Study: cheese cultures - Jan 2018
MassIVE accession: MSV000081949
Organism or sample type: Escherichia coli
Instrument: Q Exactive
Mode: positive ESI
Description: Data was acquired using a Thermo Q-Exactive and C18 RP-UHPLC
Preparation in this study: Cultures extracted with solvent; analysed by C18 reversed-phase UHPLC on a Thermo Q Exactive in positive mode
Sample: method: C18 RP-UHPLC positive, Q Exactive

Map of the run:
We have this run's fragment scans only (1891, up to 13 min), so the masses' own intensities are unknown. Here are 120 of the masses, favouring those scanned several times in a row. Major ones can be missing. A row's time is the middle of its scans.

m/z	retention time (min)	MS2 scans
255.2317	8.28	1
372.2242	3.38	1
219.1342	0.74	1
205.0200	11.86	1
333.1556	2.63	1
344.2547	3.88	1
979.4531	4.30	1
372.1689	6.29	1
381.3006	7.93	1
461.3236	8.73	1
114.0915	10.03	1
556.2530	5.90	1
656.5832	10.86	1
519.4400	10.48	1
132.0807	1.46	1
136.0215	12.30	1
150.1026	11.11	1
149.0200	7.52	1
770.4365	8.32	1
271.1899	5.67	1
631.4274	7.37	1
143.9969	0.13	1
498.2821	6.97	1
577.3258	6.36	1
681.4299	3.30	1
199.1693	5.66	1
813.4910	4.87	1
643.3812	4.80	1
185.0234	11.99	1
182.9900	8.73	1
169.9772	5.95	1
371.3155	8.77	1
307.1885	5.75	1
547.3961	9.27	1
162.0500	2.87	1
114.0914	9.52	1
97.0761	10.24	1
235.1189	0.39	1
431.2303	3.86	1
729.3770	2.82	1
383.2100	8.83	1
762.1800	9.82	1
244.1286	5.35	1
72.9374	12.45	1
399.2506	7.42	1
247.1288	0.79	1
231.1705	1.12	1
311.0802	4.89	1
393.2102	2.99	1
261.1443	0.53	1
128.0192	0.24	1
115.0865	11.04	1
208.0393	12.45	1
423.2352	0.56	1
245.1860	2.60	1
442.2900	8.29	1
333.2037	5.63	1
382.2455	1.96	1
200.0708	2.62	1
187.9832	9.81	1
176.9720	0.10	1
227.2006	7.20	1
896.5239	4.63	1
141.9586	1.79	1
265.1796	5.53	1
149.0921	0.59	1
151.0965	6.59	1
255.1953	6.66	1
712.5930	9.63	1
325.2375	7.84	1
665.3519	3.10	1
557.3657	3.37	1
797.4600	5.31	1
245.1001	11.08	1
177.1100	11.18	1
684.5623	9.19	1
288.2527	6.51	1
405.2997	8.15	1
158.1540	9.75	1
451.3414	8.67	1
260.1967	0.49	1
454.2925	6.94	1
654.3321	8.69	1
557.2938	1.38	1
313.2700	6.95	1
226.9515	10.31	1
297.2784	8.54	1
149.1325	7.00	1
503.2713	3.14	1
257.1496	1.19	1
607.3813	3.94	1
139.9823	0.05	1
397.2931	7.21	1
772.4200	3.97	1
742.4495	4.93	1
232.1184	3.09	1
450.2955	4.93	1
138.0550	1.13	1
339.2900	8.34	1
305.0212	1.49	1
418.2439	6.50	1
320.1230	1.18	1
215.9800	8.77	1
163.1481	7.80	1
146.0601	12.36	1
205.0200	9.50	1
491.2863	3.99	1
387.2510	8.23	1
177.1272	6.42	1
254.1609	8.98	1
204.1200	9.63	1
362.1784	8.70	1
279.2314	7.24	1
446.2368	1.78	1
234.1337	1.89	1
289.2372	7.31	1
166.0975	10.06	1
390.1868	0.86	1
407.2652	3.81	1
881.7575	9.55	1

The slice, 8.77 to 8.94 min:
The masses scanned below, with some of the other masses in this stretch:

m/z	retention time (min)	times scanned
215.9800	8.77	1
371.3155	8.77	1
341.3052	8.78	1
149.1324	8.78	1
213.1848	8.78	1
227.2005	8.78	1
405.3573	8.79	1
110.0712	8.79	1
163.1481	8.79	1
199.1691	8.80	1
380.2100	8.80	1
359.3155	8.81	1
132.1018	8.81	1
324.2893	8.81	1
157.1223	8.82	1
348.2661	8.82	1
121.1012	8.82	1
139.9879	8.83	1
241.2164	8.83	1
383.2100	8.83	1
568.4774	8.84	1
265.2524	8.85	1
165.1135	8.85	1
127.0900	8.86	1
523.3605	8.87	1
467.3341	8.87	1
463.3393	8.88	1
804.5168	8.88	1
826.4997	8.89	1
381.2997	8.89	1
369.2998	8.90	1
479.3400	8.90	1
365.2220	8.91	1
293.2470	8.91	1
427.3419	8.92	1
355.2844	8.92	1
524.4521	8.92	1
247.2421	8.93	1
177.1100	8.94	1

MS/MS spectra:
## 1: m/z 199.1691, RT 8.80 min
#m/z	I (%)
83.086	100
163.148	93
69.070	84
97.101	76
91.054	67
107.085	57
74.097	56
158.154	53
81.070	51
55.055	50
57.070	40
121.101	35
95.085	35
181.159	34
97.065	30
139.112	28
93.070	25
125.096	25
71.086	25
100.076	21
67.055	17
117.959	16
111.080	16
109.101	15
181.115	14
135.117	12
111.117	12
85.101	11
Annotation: Losses from the precursor: H2O to 181.159, 2 H2O to 163.148. [M+H]+ of C12H22O2; a weak lead is 5-Dodecanolide, CCCCCCCC1CCCC(=O)O1 or something close to it.
Structure candidates for C12H22O2 [M+H]+, most likely first:
  5-Dodecanolide, CCCCCCCC1CCCC(=O)O1, p=0.14
  gamma-Dodecalactone, CCCCCCCCC1CCC(=O)O1, p=0.08
  5-heptyl-3-methyloxolan-2-one, CCCCCCCC1CC(C)C(=O)O1, p=0.05
  7-Hexyloxepan-2-one, CCCCCCC1CCCCC(=O)O1, p=0.05
  something else, p=0.68

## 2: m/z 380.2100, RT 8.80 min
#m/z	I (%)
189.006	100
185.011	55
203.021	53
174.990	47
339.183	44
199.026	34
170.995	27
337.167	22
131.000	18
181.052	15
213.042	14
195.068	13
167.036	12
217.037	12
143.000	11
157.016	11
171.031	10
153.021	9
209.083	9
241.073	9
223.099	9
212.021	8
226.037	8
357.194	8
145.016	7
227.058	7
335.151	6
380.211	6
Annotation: Reads as metal adduct ion.

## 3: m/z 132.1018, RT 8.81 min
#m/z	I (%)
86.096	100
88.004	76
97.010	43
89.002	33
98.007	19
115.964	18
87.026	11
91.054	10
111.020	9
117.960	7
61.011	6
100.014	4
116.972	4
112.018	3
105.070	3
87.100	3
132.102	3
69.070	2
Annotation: Losses from the precursor: CH2O2 to 86.096. Ion C6H14NO2+, likely [M+H]+ of C6H13NO2; structure open. Much of the strong signal is not assigned to this ion.

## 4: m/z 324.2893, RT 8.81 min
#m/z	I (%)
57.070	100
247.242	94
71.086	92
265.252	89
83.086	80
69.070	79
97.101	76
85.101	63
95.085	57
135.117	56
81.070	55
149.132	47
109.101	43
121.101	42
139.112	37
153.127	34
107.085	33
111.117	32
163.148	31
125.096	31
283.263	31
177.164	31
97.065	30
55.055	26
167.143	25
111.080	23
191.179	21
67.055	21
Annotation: The ion is C20H38NO2+.

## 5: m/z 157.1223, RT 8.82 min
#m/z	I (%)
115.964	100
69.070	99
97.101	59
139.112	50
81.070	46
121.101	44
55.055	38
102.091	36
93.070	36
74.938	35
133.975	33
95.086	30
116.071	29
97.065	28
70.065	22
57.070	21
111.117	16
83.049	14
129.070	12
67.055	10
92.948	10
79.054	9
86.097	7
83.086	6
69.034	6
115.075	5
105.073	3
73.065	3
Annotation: Losses from the precursor: H2O to 139.112, 2 H2O to 121.101, CH2O2 to 111.117, C2H4O2 to 97.101. Fragments with one fitting formula: 139.112 C9H15O+, 97.101 C7H13+, 81.070 C6H9+, 69.070 C5H9+, 55.055 C4H7+.

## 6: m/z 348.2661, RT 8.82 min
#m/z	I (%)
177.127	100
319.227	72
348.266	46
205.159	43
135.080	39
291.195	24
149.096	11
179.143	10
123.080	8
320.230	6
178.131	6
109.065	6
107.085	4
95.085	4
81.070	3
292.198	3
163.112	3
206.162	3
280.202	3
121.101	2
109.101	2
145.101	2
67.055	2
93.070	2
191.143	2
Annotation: Fragments with one fitting formula: 149.096 C10H13O+, 135.080 C9H11O+, 123.080 C8H11O+, 109.065 C7H9O+.

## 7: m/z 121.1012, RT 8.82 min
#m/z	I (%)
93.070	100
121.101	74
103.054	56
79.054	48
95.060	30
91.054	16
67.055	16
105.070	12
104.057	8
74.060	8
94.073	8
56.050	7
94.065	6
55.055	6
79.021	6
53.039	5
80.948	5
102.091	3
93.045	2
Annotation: The ion is C9H13+.

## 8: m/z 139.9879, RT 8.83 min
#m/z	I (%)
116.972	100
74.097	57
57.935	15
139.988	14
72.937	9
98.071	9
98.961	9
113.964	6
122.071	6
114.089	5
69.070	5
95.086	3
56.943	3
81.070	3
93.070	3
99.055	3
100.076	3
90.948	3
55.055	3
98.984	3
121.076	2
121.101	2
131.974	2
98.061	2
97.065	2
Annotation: Reads as inorganic or metal-containing ion. A better scan would help confirm this.

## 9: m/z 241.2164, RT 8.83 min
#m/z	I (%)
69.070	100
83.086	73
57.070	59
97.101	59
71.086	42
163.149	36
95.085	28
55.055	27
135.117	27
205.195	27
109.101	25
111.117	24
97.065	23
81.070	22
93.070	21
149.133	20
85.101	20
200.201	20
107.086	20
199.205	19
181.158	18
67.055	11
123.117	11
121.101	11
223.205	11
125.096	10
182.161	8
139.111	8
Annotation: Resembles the [M+H-H2O]+ spectrum of 16-hydroxypalmitic acid (O=C(O)CCCCCCCCCCCCCCCO, m/z 255.2319); the precursor differs by -CH2. Ion formula C15H29O2+. Treat the relationship as a lead only.

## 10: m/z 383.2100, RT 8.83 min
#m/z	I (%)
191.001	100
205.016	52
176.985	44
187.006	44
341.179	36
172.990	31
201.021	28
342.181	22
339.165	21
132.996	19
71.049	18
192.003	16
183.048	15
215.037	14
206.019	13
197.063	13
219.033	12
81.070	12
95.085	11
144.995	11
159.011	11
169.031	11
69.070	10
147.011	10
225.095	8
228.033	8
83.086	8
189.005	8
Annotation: Fragments with one fitting formula: 95.085 C7H11+, 83.086 C6H11+, 81.070 C6H9+, 71.049 C4H7O+, 69.070 C5H9+. Tentative formulas, best first: C17H35O7S+ 0.52. The first would be C17H34O7S as [M+H]+.

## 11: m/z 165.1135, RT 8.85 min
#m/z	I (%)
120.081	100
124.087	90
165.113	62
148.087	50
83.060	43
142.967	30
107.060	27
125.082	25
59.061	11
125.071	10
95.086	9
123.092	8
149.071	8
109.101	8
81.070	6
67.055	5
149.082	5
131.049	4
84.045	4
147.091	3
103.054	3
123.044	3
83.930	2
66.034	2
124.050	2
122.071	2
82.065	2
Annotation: Losses from the precursor: NH3 to 148.087. The ion is C8H13N4+.

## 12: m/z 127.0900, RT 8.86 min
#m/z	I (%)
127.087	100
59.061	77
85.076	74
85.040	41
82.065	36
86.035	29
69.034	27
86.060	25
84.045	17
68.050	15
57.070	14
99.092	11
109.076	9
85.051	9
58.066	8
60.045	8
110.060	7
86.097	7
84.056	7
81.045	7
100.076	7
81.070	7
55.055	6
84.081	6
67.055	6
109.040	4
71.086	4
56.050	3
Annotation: Unknown.

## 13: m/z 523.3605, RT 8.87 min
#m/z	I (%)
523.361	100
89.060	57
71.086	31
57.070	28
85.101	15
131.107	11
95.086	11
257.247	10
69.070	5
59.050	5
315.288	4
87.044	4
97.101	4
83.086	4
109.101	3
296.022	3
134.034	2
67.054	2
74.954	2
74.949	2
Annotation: Fragments with one fitting formula: 131.107 C7H15O2+, 89.060 C4H9O2+, 85.101 C6H13+, 71.086 C5H11+, 57.070 C4H9+. Commonly read as 89.060 (polyethylene glycol unit), though other structures fit. Tentative formulas, best first: C28H52NaO7+ 0.45; C34H51O2S+ 0.34; C30H51O7+ 0.13.

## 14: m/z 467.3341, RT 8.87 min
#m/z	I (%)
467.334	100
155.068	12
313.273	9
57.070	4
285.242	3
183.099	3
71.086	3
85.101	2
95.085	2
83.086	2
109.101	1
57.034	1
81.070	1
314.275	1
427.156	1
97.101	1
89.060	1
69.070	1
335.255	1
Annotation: Fragments with one fitting formula: 95.085 C7H11+, 85.101 C6H13+, 83.086 C6H11+, 71.086 C5H11+, 57.070 C4H9+. Tentative formulas, best first: C25H48NaO6+ 0.18.

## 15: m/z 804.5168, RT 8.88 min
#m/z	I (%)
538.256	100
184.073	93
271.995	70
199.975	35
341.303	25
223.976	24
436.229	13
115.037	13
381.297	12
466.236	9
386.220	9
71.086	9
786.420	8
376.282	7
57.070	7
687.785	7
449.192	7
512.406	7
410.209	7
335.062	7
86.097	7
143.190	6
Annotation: Fragments with one fitting formula: 86.097 C5H12N+, 71.086 C5H11+, 57.070 C4H9+.

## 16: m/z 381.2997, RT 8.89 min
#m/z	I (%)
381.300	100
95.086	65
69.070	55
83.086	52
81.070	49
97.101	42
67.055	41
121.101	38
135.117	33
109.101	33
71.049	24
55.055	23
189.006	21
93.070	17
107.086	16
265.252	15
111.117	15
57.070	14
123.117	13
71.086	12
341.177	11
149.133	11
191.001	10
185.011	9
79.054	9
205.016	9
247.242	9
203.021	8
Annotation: The ion is C23H41O4+. Likely class: Glycerolipids.

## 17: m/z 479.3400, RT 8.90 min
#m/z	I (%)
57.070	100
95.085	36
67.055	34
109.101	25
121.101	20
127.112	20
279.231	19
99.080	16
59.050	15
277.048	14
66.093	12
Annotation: Fragments with one fitting formula: 121.101 C9H13+, 109.101 C8H13+, 95.085 C7H11+, 67.055 C5H7+, 57.070 C4H9+.

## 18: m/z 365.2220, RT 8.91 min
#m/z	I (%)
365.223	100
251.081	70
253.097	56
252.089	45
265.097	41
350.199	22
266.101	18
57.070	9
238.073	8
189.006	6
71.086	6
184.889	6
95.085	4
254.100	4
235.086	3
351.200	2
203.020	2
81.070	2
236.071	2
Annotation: Ion C23H29N2O2+, likely [M+H]+ of C23H28N2O2; structure open.
Structure candidates for C23H28N2O2 [M+H]+, most likely first:
  1-(methylamino)-4-(octylamino)anthracene-9,10-dione, CCCCCCCCNc1ccc(NC)c2c1C(=O)c1ccccc1C2=O, p=0.47
  1-(2-ethylhexylamino)-4-(methylamino)anthracene-9,10-dione, CCCCC(CC)CNc1ccc(NC)c2c1C(=O)c1ccccc1C2=O, p=0.18
  something else, p=0.35

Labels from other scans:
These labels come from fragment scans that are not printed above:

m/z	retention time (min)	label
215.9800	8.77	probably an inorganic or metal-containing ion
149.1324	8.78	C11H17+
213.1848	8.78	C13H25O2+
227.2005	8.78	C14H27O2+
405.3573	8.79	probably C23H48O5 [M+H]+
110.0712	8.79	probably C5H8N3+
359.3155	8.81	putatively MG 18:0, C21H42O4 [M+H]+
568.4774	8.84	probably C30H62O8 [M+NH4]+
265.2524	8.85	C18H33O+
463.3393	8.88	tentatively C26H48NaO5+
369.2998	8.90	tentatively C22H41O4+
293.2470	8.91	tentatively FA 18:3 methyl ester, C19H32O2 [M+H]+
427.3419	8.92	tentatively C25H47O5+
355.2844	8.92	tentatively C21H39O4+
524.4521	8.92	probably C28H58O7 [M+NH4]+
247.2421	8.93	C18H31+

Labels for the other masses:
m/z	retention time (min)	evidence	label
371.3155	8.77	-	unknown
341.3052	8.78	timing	probably [M+H-H2O]+ of the molecule that gives 359.3155 (putatively MG 18:0)
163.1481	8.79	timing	probably [M+H-2H2O]+ of the molecule that gives 199.1691 (tentatively 5-Dodecanolide or an isomer)
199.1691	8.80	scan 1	tentatively 5-Dodecanolide or an isomer, C12H22O2 [M+H]+
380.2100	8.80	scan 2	probably a metal adduct ion
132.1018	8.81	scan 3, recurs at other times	probably C6H13NO2 [M+H]+ (the spectrum may be mixed) (perhaps background, or a peak's tail)
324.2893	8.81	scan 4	C20H38NO2+
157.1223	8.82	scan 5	unknown
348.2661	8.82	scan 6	unknown
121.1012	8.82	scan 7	C9H13+
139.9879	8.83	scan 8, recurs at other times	probably an inorganic or metal-containing ion (perhaps background, or a peak's tail)
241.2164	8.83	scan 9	C15H29O2+
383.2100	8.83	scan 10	unknown
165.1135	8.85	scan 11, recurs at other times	C8H13N4+ (perhaps background, or a peak's tail)
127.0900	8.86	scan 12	unknown
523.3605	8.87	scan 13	unknown
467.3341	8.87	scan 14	unknown
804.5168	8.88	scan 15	unknown
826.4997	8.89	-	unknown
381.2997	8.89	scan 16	C23H41O4+
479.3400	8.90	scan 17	unknown
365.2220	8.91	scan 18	probably C23H28N2O2 [M+H]+
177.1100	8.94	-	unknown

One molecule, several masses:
- At 8.80 min, 2 masses probably come from one molecule, tentatively 5-Dodecanolide or an isomer (C12H22O2): 199.1691 [M+H]+ and 163.1481 [M+H-2H2O]+.
- At 8.81 min, 2 masses probably come from one molecule, putatively MG 18:0 (C21H42O4): 359.3155 [M+H]+ and 341.3052 [M+H-H2O]+.